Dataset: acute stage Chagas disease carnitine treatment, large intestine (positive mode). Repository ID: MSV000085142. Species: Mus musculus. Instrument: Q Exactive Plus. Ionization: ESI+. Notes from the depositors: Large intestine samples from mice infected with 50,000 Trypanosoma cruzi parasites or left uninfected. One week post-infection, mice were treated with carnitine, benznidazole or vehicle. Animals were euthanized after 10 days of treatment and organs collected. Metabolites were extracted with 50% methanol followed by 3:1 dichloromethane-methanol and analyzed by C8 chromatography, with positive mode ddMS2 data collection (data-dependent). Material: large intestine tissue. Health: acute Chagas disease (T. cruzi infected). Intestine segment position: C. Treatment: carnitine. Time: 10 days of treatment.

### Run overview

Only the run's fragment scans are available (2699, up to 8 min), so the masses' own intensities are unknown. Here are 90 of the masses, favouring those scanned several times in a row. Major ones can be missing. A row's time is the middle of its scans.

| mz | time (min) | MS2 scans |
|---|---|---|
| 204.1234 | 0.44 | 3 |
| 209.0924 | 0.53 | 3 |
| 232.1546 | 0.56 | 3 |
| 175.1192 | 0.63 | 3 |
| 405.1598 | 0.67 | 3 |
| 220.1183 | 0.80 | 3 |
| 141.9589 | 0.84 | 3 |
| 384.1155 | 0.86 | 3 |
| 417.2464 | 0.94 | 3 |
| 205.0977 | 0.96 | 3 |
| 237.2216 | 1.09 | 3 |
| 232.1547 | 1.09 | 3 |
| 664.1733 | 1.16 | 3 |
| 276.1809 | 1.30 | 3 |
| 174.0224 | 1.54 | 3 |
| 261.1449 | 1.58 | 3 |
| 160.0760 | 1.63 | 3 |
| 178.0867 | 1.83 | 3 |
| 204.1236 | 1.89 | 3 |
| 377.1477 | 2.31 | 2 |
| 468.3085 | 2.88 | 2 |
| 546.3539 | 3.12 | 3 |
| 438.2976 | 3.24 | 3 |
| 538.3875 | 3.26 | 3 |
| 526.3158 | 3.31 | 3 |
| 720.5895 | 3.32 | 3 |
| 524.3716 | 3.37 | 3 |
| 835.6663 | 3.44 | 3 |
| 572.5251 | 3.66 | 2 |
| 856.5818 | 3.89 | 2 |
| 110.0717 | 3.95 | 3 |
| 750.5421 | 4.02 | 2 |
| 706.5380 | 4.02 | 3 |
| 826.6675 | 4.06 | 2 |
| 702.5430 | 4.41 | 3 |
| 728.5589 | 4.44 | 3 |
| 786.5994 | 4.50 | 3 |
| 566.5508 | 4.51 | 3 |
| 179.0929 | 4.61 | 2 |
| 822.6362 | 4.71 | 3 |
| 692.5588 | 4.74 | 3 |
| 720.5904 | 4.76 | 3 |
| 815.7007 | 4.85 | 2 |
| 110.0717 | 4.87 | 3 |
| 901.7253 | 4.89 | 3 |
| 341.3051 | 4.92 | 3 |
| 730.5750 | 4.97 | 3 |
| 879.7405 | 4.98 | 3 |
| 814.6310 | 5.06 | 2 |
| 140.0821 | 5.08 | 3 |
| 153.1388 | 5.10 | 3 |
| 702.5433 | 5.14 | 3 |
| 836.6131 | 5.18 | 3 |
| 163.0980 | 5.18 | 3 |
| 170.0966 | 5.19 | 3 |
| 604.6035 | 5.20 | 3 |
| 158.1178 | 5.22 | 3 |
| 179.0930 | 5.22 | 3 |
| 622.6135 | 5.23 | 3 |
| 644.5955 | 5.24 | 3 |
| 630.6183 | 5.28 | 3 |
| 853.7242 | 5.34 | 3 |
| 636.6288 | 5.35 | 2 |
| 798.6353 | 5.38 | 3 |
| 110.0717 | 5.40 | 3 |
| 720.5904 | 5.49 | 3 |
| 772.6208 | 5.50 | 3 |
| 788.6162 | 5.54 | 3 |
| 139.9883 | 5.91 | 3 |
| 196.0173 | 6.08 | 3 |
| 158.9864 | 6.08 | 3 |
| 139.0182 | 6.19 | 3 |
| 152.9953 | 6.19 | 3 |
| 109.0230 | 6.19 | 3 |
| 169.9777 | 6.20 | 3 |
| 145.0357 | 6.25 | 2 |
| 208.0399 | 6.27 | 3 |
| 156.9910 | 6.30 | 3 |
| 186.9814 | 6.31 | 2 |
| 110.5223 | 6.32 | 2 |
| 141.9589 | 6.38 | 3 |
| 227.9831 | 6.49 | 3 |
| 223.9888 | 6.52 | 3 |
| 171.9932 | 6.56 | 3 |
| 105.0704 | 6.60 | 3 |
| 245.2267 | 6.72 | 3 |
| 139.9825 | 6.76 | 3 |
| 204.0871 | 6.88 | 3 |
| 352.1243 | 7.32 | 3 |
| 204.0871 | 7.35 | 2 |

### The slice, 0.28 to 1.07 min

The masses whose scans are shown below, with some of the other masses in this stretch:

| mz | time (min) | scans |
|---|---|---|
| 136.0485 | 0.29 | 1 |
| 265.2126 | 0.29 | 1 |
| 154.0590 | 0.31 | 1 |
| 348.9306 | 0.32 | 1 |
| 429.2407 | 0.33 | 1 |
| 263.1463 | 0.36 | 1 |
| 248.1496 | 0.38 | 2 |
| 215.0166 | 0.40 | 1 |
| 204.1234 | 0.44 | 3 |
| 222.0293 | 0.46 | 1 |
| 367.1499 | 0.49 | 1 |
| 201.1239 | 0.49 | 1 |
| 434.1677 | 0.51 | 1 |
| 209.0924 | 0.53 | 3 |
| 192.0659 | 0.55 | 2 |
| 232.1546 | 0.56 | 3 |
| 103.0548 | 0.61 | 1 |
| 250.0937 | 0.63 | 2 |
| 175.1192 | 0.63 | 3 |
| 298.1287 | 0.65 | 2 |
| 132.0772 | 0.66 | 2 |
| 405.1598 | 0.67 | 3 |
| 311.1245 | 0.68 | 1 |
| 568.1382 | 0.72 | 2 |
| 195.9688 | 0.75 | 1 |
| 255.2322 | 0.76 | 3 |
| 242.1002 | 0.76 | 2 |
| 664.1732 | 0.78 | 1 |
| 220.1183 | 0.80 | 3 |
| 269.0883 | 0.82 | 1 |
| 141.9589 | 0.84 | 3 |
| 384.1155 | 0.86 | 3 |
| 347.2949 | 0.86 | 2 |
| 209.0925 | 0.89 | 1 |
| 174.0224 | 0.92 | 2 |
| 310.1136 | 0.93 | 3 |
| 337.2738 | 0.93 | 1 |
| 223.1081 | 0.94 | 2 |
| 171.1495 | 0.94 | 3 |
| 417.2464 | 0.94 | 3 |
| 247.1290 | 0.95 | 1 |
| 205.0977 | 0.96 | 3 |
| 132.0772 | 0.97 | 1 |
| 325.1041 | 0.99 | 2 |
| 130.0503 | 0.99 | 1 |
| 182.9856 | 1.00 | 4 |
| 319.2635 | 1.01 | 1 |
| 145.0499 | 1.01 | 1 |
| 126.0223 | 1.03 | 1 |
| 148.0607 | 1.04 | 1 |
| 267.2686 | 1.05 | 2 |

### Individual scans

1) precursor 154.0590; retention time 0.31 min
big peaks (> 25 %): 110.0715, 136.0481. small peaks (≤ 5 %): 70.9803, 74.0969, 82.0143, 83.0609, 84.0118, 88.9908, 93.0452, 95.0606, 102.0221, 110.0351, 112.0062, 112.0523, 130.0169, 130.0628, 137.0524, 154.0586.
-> Neutral losses: H2O to 136.0481. Likely Creatine, CN(CC(=O)O)C(=N)N (C4H9N3O2, [M+Na]+). (p = 0.78) Class: Carboxylic acids and derivatives. This ion alone may not settle the call.

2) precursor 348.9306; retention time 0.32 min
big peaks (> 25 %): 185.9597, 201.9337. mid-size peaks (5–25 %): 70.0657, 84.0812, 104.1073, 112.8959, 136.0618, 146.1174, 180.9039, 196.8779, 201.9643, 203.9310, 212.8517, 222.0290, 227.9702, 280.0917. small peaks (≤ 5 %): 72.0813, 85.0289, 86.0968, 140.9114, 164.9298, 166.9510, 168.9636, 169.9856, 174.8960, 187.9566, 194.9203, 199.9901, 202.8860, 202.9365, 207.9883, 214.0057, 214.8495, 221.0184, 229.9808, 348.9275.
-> Reads as inorganic or metal-containing ion. (p = 0.80)

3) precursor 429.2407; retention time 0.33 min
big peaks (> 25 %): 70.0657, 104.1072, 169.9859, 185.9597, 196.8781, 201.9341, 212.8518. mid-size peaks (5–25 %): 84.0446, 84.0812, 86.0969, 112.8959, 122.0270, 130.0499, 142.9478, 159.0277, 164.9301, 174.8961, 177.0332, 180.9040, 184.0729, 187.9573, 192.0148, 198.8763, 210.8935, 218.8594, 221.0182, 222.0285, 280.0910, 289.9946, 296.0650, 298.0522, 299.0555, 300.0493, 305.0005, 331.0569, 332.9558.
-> By mass alone: 130.0499 C5H8NO3+, 104.1072 C5H14NO+, 86.0969 C5H12N+, 84.0812 C5H10N+, 70.0657 C4H8N+. Often a marker: 104.1072 (choline), 84.0812 (lysine or pipecolate immonium), 70.0657 (proline immonium); isomers are possible. Formula: undetermined. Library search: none.

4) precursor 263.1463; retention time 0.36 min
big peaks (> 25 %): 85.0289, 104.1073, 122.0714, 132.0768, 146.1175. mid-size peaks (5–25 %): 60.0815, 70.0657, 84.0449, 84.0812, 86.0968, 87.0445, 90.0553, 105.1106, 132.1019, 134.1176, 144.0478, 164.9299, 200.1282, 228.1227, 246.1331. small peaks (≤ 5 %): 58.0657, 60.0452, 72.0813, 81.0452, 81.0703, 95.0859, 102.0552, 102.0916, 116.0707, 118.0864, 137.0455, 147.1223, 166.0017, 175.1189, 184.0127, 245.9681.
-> Comes out with scan 1, and the two masses fit one molecule, C4H9N3O2, as [M+Na]+ there and [2M+H]+ here. The ion is then C8H19N6O4+.

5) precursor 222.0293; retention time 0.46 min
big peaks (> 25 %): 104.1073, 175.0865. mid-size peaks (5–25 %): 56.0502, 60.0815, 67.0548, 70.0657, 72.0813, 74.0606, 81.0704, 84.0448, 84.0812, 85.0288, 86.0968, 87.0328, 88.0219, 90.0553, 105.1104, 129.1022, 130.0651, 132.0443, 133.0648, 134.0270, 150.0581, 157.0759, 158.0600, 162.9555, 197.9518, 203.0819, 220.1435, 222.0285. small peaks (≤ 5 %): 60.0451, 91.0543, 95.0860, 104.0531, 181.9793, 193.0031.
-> Likely Phosphocholine, C[N+](C)(C)CCOP(=O)([O-])O (C5H14NO4P, [M+K]+). (p = 0.84).
Possible structures for C5H14NO4P [M+K]+ (probability): Phosphocholine, C[N+](C)(C)CCOP(=O)([O-])O 84%; none of these 16%

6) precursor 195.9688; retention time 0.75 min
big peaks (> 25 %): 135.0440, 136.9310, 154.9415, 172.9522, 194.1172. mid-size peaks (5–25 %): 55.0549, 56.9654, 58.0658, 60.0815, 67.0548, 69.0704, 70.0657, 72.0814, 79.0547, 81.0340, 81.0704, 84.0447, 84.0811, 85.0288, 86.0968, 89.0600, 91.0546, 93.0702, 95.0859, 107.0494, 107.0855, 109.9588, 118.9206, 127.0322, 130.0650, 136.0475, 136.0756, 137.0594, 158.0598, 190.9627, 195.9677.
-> Reads as metal adduct ion. (p = 0.55)

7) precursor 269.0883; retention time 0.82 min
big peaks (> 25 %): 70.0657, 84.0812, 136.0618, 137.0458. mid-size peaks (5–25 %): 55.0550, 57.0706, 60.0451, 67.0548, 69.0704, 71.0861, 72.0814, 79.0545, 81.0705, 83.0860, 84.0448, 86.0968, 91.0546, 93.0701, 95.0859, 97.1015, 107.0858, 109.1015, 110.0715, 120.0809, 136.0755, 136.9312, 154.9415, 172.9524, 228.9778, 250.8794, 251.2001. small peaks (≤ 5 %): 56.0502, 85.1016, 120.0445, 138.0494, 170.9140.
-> Neutral losses: C5H8O4 to 137.0458. Tentatively Inosine, O=c1nc[nH]c2c1ncn2C1OC(CO)C(O)C1O (C10H12N4O5, [M+H]+). (p = 0.55).
Possible structures for C10H12N4O5 [M+H]+ (probability): Inosine, O=c1nc[nH]c2c1ncn2C1OC(CO)C(O)C1O 55%; Allopurinol riboside, OCC1OC(n2ncc3c(O)ncnc32)C(O)C1O 16%; none of these 29%

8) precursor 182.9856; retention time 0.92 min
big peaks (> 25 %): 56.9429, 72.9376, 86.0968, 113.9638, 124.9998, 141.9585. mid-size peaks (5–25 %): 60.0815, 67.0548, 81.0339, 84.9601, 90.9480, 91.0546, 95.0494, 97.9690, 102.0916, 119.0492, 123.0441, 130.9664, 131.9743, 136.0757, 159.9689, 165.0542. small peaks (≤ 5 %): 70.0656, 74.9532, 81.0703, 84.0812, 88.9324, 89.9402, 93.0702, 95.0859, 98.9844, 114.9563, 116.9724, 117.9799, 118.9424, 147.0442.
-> Reads as iron adduct ion (FeC5H7N2O2+). (p = 0.93)

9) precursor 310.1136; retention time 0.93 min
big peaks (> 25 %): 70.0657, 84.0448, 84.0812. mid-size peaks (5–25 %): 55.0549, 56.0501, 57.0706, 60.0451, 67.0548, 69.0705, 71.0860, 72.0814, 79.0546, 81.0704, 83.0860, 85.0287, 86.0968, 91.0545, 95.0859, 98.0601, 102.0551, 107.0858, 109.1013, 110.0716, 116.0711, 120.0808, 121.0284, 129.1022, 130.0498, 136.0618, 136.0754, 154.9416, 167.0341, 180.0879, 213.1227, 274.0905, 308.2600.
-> Neutral losses: C6H12O6 to 130.0498. Tentatively N-acetylneuraminate, CC(=O)NC1C(O)CC(O)(C(=O)O)OC1C(O)C(O)CO (C11H19NO9, [M+H]+). (p = 0.66).
Possible structures for C11H19NO9 [M+H]+ (probability): N-acetylneuraminate, CC(=O)NC1C(O)CC(O)(C(=O)O)OC1C(O)C(O)CO 66%; Aceneuramic acid, CC(=O)NC(C(O)CC(=O)C(=O)O)C(O)C(O)C(O)CO 9%; none of these 25%

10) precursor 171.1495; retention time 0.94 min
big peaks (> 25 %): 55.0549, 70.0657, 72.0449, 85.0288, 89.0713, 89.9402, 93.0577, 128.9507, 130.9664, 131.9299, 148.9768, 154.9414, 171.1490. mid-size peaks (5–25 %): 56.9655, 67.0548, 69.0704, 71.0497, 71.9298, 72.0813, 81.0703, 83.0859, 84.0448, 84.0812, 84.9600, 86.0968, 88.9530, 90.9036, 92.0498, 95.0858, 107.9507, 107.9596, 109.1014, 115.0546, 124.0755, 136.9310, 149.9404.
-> Peaks explained: 89.0713 C3H9N2O+, 72.0449 C3H6NO+, 70.0657 C4H8N+. Tentative composition C9H19N2O+.

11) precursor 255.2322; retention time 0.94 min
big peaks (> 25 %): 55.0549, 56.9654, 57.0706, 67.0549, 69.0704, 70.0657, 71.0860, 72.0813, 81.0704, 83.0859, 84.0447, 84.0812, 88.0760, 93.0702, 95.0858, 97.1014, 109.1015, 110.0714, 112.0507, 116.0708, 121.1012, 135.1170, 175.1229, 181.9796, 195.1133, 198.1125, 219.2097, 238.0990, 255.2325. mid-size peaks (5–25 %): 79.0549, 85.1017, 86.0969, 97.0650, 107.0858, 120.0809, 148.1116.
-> By mass alone: 95.0858 C7H11+, 81.0704 C6H9+, 69.0704 C5H9+, 57.0706 C4H9+, 55.0549 C4H7+. Formula: undetermined. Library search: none.

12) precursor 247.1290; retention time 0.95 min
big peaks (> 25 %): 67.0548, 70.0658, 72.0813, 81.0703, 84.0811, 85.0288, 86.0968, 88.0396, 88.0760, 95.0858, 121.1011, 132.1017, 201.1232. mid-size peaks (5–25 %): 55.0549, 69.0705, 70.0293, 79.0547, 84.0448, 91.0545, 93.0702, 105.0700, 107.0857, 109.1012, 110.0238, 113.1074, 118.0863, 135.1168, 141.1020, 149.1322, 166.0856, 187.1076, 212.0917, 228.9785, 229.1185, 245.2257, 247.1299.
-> Neutral losses: H2O + NH3 to 212.0917, CH2O2 to 201.1232, C2H4O2 to 187.1076, C5H7NO3 to 118.0863. Fragments: 201.1232 C9H17N2O3+, 132.1017 C6H14NO2+, 88.0760 C4H10NO+, 88.0396 C3H6NO2+, 86.0968 C5H12N+, 70.0658 C4H8N+. Likely formula C10H18N2O5 ([M+H]+, ion C10H19N2O5+). (p = 0.99). Class: Carboxylic acids and derivatives.
Possible structures for C10H18N2O5 [M+H]+ (probability): Asp-Ile, CCC(C)C(NC(=O)C(N)CC(=O)O)C(=O)O 25%; aspartylleucine, CC(C)CC(NC(=O)C(N)CC(=O)O)C(=O)O 22%; none of these 53%

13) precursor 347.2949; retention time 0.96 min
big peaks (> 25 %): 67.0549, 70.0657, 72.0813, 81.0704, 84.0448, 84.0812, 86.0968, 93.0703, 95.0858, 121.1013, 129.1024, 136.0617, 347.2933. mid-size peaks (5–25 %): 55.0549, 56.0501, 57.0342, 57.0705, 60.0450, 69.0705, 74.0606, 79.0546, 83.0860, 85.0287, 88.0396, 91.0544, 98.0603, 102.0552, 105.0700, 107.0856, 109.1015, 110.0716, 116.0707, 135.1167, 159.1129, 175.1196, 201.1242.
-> By mass alone: 86.0968 C5H12N+, 84.0812 C5H10N+, 84.0448 C4H6NO+, 72.0813 C4H10N+, 70.0657 C4H8N+. Often a marker: 86.0968 (leucine or isoleucine immonium), 84.0812 (lysine or pipecolate immonium), 84.0448 (glutamate or glutamine fragment); isomers are possible. Formula: undetermined. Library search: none.

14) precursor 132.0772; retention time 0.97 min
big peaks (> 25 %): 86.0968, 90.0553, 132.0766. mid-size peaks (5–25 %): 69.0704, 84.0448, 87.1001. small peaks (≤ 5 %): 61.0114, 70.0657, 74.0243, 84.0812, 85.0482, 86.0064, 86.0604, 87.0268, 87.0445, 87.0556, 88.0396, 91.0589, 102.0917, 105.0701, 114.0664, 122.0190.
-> Ion formula C4H10N3O2+; adduct and structure open. Much of the strong signal is not assigned to this ion.

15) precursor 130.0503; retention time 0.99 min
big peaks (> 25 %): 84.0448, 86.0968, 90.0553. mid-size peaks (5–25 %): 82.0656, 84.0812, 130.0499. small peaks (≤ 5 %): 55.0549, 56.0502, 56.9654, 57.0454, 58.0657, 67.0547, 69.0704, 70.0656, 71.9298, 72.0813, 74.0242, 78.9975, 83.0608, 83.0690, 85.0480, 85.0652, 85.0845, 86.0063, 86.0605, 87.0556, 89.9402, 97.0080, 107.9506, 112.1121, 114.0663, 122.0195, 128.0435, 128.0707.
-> Neutral losses: CH2O2 to 84.0448. Fragments: 84.0448 C4H6NO+, 56.0502 C3H6N+. [M+H]+ of C5H7NO3; probably Pyroglutamic acid, O=C1CCC(C(=O)O)N1 or a near isomer. (p = 0.76). Class: Carboxylic acids and derivatives.
Possible structures for C5H7NO3 [M+H]+ (probability): Pyroglutamic acid, O=C1CCC(C(=O)O)N1 38%; 4-hydroxy-2,3-dihydro-1H-pyrrole-2-carboxylic acid, O=C(O)C1CC(O)=CN1 3%; none of these 59%

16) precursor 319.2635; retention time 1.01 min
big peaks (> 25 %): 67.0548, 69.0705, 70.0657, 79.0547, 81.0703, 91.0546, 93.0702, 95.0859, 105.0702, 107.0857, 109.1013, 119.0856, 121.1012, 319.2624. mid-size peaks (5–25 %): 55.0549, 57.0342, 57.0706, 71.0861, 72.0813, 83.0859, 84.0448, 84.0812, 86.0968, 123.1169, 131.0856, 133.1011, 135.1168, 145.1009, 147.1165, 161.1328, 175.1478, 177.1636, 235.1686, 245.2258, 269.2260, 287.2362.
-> By mass alone: 121.1012 C9H13+, 95.0859 C7H11+, 93.0702 C7H9+, 81.0703 C6H9+, 67.0548 C5H7+. Formula: undetermined. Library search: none.

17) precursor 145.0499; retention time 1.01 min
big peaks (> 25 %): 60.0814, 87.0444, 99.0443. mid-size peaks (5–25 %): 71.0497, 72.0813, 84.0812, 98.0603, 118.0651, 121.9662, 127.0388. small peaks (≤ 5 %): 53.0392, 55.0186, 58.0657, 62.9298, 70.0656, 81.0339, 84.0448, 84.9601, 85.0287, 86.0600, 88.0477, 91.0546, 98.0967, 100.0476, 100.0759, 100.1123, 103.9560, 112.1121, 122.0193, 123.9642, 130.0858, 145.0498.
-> Neutral losses: CH2O2 to 99.0443, C2H2O3 to 71.0497. Fragments: 99.0443 C5H7O2+, 87.0444 C4H7O2+, 71.0497 C4H7O+. Tentative composition C6H9O4+. (p = 0.75)

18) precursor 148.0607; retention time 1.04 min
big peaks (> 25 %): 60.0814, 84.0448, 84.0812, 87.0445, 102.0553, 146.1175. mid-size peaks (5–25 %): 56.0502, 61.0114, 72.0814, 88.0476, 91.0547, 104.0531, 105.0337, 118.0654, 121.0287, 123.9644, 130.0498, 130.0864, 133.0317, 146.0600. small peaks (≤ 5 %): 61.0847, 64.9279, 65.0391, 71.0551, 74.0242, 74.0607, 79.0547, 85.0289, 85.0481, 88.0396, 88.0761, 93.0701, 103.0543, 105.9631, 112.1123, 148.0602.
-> Neutral losses: H2O to 130.0498, CH2O2 to 102.0553, CH2O2 + H2O to 84.0448. Tentatively glutamic acid, NC(CCC(=O)O)C(=O)O (C5H9NO4, [M+H]+). (p = 0.65). Class: Carboxylic acids and derivatives.
Possible structures for C5H9NO4 [M+H]+ (probability): glutamic acid, NC(CCC(=O)O)C(=O)O 65%; none of these 35%

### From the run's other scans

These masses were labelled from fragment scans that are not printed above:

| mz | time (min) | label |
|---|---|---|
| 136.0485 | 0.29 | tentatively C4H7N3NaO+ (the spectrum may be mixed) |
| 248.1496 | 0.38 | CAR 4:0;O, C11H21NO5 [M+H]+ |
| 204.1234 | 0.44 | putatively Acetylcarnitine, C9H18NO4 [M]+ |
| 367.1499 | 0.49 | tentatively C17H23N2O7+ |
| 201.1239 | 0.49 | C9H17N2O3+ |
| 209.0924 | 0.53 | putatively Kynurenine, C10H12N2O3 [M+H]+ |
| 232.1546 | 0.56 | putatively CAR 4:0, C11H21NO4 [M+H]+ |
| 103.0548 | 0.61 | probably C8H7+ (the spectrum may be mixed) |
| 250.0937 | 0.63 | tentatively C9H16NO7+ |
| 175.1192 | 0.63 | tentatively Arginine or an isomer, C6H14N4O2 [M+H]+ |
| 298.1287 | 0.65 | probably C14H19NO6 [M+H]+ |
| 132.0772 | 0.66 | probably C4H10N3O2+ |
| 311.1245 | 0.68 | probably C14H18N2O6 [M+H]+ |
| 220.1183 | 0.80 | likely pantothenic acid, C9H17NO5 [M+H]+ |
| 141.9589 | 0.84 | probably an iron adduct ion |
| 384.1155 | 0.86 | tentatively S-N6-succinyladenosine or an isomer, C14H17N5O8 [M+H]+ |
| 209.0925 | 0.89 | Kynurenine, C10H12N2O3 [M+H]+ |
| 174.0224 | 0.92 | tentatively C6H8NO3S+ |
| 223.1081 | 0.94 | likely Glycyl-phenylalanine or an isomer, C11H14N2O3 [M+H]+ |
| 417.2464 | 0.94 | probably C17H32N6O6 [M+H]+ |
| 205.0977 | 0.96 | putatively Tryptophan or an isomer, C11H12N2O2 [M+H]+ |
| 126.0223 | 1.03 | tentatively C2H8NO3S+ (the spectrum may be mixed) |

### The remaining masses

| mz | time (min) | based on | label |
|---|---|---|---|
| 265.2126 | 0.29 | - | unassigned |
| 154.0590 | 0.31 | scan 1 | likely Creatine, C4H9N3O2 [M+Na]+ |
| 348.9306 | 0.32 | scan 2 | probably an inorganic or metal-containing ion |
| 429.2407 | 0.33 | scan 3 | unassigned |
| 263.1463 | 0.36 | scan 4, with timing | probably [2M+H]+ of the molecule that gives 154.0590 (likely Creatine) |
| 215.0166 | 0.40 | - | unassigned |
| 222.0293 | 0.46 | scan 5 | likely Phosphocholine, C5H14NO4P [M+K]+ |
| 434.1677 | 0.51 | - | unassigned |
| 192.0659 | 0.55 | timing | probably [M+H-NH3]+ of the molecule that gives 209.0924 (putatively Kynurenine) |
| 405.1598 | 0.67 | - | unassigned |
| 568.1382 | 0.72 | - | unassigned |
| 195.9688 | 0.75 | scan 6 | probably a metal adduct ion |
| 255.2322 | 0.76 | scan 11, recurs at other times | unassigned (perhaps background, or a peak's tail) |
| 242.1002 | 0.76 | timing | probably [M+Na]+ of the molecule that gives 220.1183 (likely pantothenic acid) |
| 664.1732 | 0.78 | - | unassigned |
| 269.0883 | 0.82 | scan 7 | tentatively Inosine, C10H12N4O5 [M+H]+ |
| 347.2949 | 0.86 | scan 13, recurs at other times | unassigned (perhaps background, or a peak's tail) |
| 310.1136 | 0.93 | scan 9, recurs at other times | tentatively N-acetylneuraminate, C11H19NO9 [M+H]+ (perhaps background, or a peak's tail) |
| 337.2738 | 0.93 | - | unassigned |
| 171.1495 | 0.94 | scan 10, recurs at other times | tentatively C9H19N2O+ (perhaps background, or a peak's tail) |
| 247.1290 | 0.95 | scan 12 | probably C10H18N2O5 [M+H]+ |
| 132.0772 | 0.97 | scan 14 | probably C4H10N3O2+ (the spectrum may be mixed) |
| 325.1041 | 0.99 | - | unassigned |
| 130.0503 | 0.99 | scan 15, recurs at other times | likely Pyroglutamic acid or an isomer, C5H7NO3 [M+H]+ (perhaps background, or a peak's tail) |
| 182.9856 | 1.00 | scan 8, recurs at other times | probably an iron adduct ion (perhaps background, or a peak's tail) |
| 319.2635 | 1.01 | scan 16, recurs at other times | unassigned (perhaps background, or a peak's tail) |
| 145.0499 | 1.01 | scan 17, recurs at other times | tentatively C6H9O4+ (perhaps background, or a peak's tail) |
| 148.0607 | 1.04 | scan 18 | tentatively glutamic acid, C5H9NO4 [M+H]+ |
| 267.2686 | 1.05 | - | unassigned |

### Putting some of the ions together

- At 0.31 min, 2 masses probably come from one molecule, likely Creatine (C4H9N3O2): 154.0590 [M+Na]+ and 263.1463 [2M+H]+.
- At 0.53 min, 2 masses probably come from one molecule, putatively Kynurenine (C10H12N2O3): 209.0924 [M+H]+ and 192.0659 [M+H-NH3]+.
- At 0.80 min, 2 masses probably come from one molecule, likely pantothenic acid (C9H17NO5): 220.1183 [M+H]+ and 242.1002 [M+Na]+.